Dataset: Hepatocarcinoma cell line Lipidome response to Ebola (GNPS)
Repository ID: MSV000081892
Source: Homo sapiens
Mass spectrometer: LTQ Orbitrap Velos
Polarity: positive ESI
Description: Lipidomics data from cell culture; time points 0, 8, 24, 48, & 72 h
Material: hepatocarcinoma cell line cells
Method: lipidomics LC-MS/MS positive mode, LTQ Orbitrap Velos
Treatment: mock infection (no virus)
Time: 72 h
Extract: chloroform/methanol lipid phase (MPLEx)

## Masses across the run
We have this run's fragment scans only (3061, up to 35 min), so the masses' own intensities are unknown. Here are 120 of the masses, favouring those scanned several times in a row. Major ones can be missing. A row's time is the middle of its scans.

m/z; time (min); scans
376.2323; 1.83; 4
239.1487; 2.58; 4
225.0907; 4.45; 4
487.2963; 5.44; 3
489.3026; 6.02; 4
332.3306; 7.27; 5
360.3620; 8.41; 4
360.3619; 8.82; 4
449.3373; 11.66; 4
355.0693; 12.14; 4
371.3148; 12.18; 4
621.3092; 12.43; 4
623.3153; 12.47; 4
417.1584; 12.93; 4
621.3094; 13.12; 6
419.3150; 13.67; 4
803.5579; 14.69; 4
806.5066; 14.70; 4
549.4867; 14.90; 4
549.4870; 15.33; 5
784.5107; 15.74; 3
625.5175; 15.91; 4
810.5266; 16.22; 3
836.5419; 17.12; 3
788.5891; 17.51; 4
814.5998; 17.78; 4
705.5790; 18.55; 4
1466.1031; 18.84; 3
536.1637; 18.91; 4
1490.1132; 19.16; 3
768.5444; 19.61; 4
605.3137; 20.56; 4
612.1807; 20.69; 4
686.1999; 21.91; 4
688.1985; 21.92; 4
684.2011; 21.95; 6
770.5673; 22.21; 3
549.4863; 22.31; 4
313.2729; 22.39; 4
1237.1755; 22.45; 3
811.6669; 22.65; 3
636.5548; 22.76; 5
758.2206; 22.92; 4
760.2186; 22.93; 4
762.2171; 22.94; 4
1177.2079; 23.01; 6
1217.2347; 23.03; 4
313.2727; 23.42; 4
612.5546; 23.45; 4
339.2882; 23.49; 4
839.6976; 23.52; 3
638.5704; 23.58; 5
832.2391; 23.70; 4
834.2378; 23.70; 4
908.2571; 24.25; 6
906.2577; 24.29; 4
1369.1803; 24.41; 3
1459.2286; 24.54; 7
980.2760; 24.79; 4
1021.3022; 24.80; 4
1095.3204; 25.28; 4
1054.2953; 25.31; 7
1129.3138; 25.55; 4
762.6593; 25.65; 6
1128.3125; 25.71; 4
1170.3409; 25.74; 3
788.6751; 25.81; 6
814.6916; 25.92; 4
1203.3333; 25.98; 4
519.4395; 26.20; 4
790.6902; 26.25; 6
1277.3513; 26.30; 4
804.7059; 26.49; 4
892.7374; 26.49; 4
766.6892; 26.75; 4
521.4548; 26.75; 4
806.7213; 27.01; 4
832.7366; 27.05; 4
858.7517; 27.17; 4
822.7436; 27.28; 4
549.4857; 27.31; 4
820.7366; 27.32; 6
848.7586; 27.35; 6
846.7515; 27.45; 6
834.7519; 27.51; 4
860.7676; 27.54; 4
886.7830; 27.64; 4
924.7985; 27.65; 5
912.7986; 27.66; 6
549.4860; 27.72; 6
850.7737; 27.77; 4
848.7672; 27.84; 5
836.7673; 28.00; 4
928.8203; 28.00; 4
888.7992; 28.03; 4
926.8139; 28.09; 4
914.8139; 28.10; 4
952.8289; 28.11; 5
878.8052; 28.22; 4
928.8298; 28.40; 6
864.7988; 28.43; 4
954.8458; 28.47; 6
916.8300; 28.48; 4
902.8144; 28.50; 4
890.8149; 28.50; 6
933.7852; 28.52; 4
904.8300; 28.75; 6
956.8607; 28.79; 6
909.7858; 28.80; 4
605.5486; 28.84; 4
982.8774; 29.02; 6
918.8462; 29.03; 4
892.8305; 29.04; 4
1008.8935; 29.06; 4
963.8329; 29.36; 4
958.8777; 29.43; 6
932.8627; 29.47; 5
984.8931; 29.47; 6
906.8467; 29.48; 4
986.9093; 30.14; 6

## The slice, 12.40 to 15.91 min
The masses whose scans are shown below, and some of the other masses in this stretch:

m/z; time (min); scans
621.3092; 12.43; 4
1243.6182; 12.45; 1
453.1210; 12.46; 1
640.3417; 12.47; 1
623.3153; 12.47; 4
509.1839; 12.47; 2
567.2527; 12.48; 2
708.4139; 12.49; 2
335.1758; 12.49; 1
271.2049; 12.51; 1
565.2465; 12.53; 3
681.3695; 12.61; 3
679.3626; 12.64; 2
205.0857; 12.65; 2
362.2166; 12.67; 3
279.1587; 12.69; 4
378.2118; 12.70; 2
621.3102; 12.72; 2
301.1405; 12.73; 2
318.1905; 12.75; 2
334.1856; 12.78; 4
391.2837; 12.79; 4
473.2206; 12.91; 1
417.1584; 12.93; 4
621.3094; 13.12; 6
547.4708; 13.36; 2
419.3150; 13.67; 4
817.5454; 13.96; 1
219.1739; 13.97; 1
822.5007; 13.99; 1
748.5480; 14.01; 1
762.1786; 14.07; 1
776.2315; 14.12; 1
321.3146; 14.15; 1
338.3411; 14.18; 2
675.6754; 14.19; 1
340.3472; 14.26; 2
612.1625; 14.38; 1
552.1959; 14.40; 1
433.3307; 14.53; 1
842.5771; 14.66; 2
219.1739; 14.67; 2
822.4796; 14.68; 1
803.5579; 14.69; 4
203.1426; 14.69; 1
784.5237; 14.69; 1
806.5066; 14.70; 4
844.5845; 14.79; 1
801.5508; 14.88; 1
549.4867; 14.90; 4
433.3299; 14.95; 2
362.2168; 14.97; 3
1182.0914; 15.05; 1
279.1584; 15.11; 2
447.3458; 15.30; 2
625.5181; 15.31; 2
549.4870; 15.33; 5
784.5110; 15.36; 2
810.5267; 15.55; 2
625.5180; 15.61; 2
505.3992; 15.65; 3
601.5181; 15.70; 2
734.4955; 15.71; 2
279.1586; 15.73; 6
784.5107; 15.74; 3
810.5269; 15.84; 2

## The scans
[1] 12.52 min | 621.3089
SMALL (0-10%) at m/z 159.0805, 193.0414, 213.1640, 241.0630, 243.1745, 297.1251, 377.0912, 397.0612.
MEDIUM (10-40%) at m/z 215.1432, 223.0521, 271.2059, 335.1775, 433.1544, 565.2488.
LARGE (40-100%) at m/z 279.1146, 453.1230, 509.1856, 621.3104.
Likely formula C33H50O7P2 ([M+H]+, ion C33H51O7P2+). Class: Benzene and substituted derivatives.
Fragment ions: 159.0805 = C11H11O+; 213.1640 = C16H21+; 215.1432 = C15H19O+; 223.0521 = C11H12O3P+; 243.1745 = C17H23O+; 271.2059 = C19H27O+; 279.1146 = C15H20O3P+; 297.1251 = C15H22O4P+; 335.1775 = C19H28O3P+; 377.0912 = C15H23O7P2+; 397.0612 = C17H19O7P2+; 433.1544 = C19H31O7P2+; 453.1230 = C21H27O7P2+; 509.1856 = C25H35O7P2+; 565.2488 = C29H43O7P2+ loss of C4H8; 621.3104 = precursor

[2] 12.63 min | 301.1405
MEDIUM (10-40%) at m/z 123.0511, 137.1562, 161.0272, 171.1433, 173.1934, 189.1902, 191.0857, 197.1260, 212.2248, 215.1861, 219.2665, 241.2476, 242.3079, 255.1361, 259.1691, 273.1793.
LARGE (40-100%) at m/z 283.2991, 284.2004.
Composition C16H22NaO4+; not identified further. This ion alone may not settle the call. Some main peaks are unassigned, so the spectrum may be mixed.

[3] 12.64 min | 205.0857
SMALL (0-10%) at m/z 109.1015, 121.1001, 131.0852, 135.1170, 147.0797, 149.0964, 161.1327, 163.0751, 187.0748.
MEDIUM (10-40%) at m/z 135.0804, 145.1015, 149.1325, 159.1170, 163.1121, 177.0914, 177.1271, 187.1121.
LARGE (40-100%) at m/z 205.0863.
Tentative composition C12H13O3+. A better scan would help confirm this.

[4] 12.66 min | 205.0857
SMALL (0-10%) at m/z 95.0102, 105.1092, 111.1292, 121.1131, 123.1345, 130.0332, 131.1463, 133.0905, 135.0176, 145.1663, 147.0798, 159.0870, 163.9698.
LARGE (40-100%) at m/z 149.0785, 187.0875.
Tentative composition C12H13O3+. A better scan would help confirm this. Some main peaks are unassigned, so the spectrum may be mixed.

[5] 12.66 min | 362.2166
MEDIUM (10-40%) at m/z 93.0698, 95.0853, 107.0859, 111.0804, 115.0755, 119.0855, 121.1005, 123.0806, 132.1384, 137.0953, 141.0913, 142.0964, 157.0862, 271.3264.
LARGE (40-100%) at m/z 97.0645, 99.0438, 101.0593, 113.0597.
Likely formula C17H28O7 ([M+NH4]+, ion C17H32NO7+).
Fragment ions: 93.0698 = C7H9+; 95.0853 = C7H11+; 97.0645 = C6H9O+; 99.0438 = C5H7O2+; 101.0593 = C5H9O2+; 107.0859 = C8H11+; 111.0804 = C7H11O+; 113.0597 = C6H9O2+; 115.0755 = C6H11O2+; 119.0855 = C9H11+; 121.1005 = C9H13+; 123.0806 = C8H11O+; 137.0953 = C9H13O+; 141.0913 = C8H13O2+; 157.0862 = C8H13O3+

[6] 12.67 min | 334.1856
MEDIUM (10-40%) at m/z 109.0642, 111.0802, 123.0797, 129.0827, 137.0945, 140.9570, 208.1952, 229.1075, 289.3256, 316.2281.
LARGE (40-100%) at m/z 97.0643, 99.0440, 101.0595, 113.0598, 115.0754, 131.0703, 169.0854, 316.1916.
Tentative composition C15H28NO7+. This spectrum alone may not be enough to confirm it.
Fragment ions: 97.0643 = C6H9O+; 99.0440 = C5H7O2+; 101.0595 = C5H9O2+; 109.0642 = C7H9O+; 111.0802 = C7H11O+; 113.0598 = C6H9O2+; 115.0754 = C6H11O2+; 123.0797 = C8H11O+; 131.0703 = C6H11O3+; 169.0854 = C9H13O3+; 229.1075 = C11H17O5+

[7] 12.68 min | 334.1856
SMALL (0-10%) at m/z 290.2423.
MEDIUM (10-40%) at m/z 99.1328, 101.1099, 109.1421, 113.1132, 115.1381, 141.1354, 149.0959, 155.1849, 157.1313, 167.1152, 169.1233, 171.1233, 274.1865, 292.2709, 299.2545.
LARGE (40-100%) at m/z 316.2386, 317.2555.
Low-mass fragments fit 171.1233 C7H15N4O+.

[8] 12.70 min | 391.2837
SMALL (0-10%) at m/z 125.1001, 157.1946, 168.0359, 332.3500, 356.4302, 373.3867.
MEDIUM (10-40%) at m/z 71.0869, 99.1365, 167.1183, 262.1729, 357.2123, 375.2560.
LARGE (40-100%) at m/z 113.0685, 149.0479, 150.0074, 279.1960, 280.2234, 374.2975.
Tentative composition C24H39O4+. A better scan would help confirm this. Some main peaks are unassigned, so the spectrum may be mixed.

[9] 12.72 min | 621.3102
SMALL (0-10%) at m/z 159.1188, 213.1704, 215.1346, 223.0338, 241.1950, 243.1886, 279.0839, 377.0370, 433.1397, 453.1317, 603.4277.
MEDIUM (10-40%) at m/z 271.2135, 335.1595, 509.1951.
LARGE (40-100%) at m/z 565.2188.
Composition C33H51O7P2+; not identified further. A better scan would help confirm this. Some main peaks are unassigned, so the spectrum may be mixed.

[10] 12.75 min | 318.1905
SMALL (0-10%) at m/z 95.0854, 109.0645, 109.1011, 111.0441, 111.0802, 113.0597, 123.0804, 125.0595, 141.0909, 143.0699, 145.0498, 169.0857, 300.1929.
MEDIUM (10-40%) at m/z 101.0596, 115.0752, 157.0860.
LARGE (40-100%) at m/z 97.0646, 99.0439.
Likely formula C15H24O6 ([M+NH4]+, ion C15H28NO6+).
Chance of each structure for C15H24O6 [M+NH4]+: CC=COC1C(C2COC(C)(C)O2)OC2OC(C)(C)OC21, p=11%; none of these, p=89%
Fragment ions: 95.0854 = C7H11+; 97.0646 = C6H9O+; 99.0439 = C5H7O2+; 101.0596 = C5H9O2+; 109.0645 = C7H9O+; 109.1011 = C8H13+; 111.0441 = C6H7O2+; 111.0802 = C7H11O+; 113.0597 = C6H9O2+; 115.0752 = C6H11O2+; 123.0804 = C8H11O+; 125.0595 = C7H9O2+; 141.0909 = C8H13O2+; 143.0699 = C7H11O3+; 145.0498 = C6H9O4+; 157.0860 = C8H13O3+; 169.0857 = C9H13O3+

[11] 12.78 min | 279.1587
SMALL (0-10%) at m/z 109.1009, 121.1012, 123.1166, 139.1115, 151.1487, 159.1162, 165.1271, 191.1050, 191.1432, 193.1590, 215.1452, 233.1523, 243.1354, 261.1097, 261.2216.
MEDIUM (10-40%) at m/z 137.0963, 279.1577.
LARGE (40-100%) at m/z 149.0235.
Likely formula C16H22O4 ([M+H]+, ion C16H23O4+). Class: Benzene and substituted derivatives.
Chance of each structure for C16H22O4 [M+H]+: Dibutyl phthalate, CCCCOC(=O)c1ccccc1C(=O)OCCCC, p=9%; Diisobutyl phthalate, CC(C)COC(=O)c1ccccc1C(=O)OCC(C)C, p=4%; Octyl hydrogen phthalate, CCCCCCCCOC(=O)c1ccccc1C(=O)O, p=3%; none of these, p=84%
Fragment ions: 109.1009 = C8H13+; 123.1166 = C9H15+; 137.0963 = C9H13O+; 149.0235 = C8H5O3+; 159.1162 = C12H15+; 279.1577 = precursor

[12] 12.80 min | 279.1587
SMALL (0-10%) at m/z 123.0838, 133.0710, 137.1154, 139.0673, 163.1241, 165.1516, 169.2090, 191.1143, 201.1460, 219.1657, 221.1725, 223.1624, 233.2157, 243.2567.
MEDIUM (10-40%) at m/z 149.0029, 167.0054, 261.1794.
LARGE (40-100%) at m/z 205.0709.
Composition C16H23O4+; not identified further. A better scan would help confirm this. Some main peaks are unassigned, so the spectrum may be mixed.

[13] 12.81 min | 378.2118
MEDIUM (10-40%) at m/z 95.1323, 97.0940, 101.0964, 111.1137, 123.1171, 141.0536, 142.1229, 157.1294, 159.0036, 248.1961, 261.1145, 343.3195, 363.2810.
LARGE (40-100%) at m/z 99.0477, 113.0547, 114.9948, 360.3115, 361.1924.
Low-mass fragments fit 142.1229 C8H16NO+, 123.1171 C9H15+, 101.0964 C6H13O+.

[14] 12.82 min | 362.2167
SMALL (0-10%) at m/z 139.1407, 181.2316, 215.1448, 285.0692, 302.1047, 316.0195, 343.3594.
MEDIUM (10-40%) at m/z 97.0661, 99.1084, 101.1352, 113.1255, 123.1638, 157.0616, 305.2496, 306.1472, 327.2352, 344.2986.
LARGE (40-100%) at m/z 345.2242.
Composition C17H32NO7+; not identified further. A better scan would help confirm this. Some main peaks are unassigned, so the spectrum may be mixed.

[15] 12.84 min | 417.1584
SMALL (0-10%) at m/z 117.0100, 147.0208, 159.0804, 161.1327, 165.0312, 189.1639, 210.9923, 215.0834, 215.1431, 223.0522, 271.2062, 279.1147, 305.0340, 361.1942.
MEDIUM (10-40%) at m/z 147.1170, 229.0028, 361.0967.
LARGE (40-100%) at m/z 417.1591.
Tentatively CC(C)(C)c1ccc(OP2OCC3(COP(O)OC3)CO2)c(C(C)(C)C)c1 (C19H30O6P2, [M+H]+).
Chance of each structure for C19H30O6P2 [M+H]+: CC(C)(C)c1ccc(OP2OCC3(COP(O)OC3)CO2)c(C(C)(C)C)c1, p=58%; none of these, p=42%
Fragment ions: 147.0208 = C5H8O3P+; 147.1170 = C11H15+; 159.0804 = C11H11O+; 161.1327 = C12H17+; 189.1639 = C14H21+; 210.9923 = C5H9O5P2+; 215.0834 = C10H16O3P+; 215.1431 = C15H19O+; 223.0522 = C11H12O3P+; 229.0028 = C5H11O6P2+; 279.1147 = C15H20O3P+; 305.0340 = C11H15O6P2+; 361.0967 = C15H23O6P2+ loss of C4H8; 417.1591 = precursor

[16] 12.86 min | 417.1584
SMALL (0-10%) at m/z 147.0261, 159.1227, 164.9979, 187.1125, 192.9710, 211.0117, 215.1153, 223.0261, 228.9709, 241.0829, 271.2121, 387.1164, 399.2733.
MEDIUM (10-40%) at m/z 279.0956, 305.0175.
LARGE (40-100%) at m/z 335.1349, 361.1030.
Tentative composition C19H31O6P2+. A better scan would help confirm this. Some main peaks are unassigned, so the spectrum may be mixed.

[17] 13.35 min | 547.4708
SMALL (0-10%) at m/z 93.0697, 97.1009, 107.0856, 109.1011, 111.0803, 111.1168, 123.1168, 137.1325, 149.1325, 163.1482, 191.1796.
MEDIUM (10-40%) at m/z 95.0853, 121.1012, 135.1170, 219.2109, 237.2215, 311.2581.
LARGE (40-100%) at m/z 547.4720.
Likely formula C35H64O5 ([M+H-H2O]+, ion C35H63O4+). Class: Glycerolipids.
Fragment ions: 93.0697 = C7H9+; 95.0853 = C7H11+; 97.1009 = C7H13+; 107.0856 = C8H11+; 109.1011 = C8H13+; 111.0803 = C7H11O+; 111.1168 = C8H15+; 121.1012 = C9H13+; 123.1168 = C9H15+; 135.1170 = C10H15+; 137.1325 = C10H17+; 149.1325 = C11H17+; 163.1482 = C12H19+; 191.1796 = C14H23+; 219.2109 = C16H27+; 237.2215 = C16H29O+; 311.2581 = C19H35O3+; 547.4720 = precursor

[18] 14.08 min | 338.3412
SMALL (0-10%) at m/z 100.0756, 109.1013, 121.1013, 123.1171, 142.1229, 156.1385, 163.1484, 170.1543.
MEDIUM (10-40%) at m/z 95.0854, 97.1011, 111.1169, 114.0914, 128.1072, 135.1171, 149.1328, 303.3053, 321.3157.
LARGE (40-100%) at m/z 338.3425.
[M+H]+ of FA 22:1 amide, C22H43NO; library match, given at the level the spectrum supports. The chain is known only by its carbons and double bonds. (fatty acid amide).
Fragment ions: 97.1011 = C7H13+; 109.1013 = C8H13+; 111.1169 = C8H15+; 114.0914 = C6H12NO+; 121.1013 = C9H13+; 123.1171 = C9H15+; 128.1072 = C7H14NO+; 135.1171 = C10H15+; 142.1229 = C8H16NO+; 149.1328 = C11H17+; 156.1385 = C9H18NO+; 163.1484 = C12H19+; 170.1543 = C10H20NO+; 303.3053 = C22H39+ loss of H2O + NH3; 321.3157 = C22H41O+ loss of NH3; 338.3425 = precursor

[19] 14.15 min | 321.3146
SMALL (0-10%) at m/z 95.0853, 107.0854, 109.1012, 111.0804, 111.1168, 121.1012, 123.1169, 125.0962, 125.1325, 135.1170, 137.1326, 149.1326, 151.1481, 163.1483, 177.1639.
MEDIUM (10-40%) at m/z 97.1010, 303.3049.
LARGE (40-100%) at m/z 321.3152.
Elutes with scan 18, and the two masses fit one molecule, C22H43NO, as [M+H]+ there and [M+H-NH3]+ here. That would make the ion C22H41O+.
Fragment ions: 95.0853 = C7H11+; 97.1010 = C7H13+; 107.0854 = C8H11+; 109.1012 = C8H13+; 111.0804 = C7H11O+; 111.1168 = C8H15+; 121.1012 = C9H13+; 123.1169 = C9H15+; 125.0962 = C8H13O+; 125.1325 = C9H17+; 135.1170 = C10H15+; 137.1326 = C10H17+; 149.1326 = C11H17+; 151.1481 = C11H19+; 163.1483 = C12H19+; 177.1639 = C13H21+; 303.3049 = C22H39+ loss of H2O; 321.3152 = precursor

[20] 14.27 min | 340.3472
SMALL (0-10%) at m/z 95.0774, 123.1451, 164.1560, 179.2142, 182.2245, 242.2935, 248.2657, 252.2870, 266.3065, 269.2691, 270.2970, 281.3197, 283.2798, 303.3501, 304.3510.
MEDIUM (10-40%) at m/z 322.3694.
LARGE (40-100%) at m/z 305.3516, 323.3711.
Tentative composition C22H44NO+. What was isolated is the M+2 isotope of that ion.

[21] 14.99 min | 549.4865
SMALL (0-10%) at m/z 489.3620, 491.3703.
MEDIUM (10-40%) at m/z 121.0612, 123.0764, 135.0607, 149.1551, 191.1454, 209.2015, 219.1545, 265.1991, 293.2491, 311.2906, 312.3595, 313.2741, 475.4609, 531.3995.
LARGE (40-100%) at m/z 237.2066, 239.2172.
Composition C35H65O4+; not identified further. A better scan would help confirm this.

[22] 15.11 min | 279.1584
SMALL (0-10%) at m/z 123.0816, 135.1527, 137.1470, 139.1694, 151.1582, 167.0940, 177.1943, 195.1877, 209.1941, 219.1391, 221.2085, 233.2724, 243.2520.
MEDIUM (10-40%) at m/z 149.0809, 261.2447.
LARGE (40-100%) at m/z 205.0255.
Composition C16H23O4+; not identified further. A better scan would help confirm this. Some main peaks are unassigned, so the spectrum may be mixed.

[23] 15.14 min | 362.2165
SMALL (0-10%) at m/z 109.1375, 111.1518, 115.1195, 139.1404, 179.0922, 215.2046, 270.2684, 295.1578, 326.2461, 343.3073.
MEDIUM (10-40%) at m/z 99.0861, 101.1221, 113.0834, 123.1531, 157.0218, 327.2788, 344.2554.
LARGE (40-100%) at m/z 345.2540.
Composition C17H32NO7+; not identified further. A better scan would help confirm this. Some main peaks are unassigned, so the spectrum may be mixed.

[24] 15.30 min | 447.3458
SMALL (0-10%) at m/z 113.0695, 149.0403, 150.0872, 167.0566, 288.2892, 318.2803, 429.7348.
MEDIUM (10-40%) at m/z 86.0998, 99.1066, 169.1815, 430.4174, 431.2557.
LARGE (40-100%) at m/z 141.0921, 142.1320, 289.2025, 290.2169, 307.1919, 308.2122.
Tentative composition C28H47O4+. Some main peaks are unassigned, so the spectrum may be mixed.

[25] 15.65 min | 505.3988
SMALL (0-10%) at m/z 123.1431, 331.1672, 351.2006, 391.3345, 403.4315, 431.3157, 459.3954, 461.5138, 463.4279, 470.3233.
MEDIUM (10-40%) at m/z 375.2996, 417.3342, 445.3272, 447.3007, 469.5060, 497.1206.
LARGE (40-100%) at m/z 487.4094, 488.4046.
Tentative composition C30H53N2O4+. A better scan would help confirm this. Some main peaks are unassigned, so the spectrum may be mixed.

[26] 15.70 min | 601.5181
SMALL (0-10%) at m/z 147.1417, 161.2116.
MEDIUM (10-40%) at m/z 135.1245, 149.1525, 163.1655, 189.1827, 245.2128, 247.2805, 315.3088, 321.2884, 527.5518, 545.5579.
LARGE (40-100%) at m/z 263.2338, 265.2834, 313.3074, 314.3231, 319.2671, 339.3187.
Tentative composition C39H69O4+. A better scan would help confirm this. Some main peaks are unassigned, so the spectrum may be mixed.

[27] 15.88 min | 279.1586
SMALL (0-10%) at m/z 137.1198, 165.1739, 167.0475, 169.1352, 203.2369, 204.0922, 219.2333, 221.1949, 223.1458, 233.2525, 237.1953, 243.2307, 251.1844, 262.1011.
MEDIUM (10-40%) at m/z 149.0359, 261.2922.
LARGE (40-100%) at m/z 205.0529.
Composition C16H23O4+; not identified further. A better scan would help confirm this. Some main peaks are unassigned, so the spectrum may be mixed.

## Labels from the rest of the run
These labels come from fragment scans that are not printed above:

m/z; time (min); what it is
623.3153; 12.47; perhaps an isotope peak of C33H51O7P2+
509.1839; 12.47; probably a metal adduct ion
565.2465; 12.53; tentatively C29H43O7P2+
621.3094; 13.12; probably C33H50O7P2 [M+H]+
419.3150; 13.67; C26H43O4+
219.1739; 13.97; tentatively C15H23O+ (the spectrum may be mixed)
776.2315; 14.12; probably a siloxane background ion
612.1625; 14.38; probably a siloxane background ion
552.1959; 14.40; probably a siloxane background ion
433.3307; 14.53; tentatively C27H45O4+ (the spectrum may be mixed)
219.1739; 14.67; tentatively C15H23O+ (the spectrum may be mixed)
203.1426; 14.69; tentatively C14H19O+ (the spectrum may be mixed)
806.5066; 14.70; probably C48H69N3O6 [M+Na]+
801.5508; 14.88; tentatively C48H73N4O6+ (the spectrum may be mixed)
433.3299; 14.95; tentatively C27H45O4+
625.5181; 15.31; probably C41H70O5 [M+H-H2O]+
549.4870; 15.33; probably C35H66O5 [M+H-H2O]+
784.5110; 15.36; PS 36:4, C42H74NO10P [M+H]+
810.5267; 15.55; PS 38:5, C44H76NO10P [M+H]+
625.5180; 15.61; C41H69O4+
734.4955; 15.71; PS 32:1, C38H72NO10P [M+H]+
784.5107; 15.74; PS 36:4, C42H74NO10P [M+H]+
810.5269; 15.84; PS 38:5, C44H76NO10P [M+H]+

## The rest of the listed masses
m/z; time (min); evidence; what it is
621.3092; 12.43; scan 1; probably C33H50O7P2 [M+H]+
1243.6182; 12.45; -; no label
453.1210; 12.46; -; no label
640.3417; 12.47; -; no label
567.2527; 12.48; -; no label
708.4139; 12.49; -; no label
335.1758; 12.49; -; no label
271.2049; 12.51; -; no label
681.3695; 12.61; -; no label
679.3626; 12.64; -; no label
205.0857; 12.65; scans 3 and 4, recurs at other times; tentatively C12H13O3+ (perhaps background, or a peak's tail)
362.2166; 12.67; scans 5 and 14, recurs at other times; probably C17H28O7 [M+NH4]+ (perhaps background, or a peak's tail)
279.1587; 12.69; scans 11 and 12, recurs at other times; probably C16H22O4 [M+H]+ (perhaps background, or a peak's tail)
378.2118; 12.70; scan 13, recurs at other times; no label (perhaps background, or a peak's tail)
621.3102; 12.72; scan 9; probably C33H51O7P2+ (the spectrum may be mixed)
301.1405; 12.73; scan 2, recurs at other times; probably C16H22NaO4+ (the spectrum may be mixed) (perhaps background, or a peak's tail)
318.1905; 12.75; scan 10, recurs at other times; probably C15H24O6 [M+NH4]+ (perhaps background, or a peak's tail)
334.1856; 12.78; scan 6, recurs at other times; tentatively C15H28NO7+ (perhaps background, or a peak's tail)
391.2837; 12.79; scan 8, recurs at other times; tentatively C24H39O4+ (the spectrum may be mixed) (perhaps background, or a peak's tail)
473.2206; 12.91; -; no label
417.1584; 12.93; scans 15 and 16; tentatively CC(C)(C)c1ccc(OP2OCC3(COP(O)OC3)CO2)c(C(C)(C)C)c1, C19H30O6P2 [M+H]+, usually a lab contaminant
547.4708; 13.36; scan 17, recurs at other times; probably C35H64O5 [M+H-H2O]+ (perhaps background, or a peak's tail)
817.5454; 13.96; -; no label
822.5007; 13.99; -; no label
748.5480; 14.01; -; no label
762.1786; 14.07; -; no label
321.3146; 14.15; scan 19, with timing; probably [M+H-NH3]+ of the molecule that gives 338.3411 (putatively FA 22:1 amide), usually a lab contaminant
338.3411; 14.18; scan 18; putatively FA 22:1 amide, C22H43NO [M+H]+, usually a lab contaminant
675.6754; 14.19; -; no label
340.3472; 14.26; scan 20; perhaps an isotope peak of C22H44NO+
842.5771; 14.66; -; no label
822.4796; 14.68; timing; probably [M+K]+ of the molecule that gives 806.5066 (C48H69N3O6)
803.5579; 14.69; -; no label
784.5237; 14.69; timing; probably [M+H]+ of the molecule that gives 806.5066 (C48H69N3O6)
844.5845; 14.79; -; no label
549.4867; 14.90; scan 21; probably C35H65O4+
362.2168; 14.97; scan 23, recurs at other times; probably C17H32NO7+ (the spectrum may be mixed) (perhaps background, or a peak's tail)
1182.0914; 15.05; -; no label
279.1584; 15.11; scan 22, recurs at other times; probably C16H23O4+ (the spectrum may be mixed) (perhaps background, or a peak's tail)
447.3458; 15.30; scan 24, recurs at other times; tentatively C28H47O4+ (the spectrum may be mixed) (perhaps background, or a peak's tail)
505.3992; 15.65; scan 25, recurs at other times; tentatively C30H53N2O4+ (the spectrum may be mixed) (perhaps background, or a peak's tail)
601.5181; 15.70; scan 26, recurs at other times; tentatively C39H69O4+ (the spectrum may be mixed) (perhaps background, or a peak's tail)
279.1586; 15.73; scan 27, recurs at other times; probably C16H23O4+ (the spectrum may be mixed) (perhaps background, or a peak's tail)

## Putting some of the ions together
- At 14.18 min, 2 masses probably come from one molecule, putatively FA 22:1 amide (C22H43NO), usually a lab contaminant: 338.3411 [M+H]+ and 321.3146 [M+H-NH3]+.
- At 14.70 min, 3 masses probably come from one molecule, C48H69N3O6: 806.5066 [M+Na]+, 784.5237 [M+H]+ and 822.4796 [M+K]+.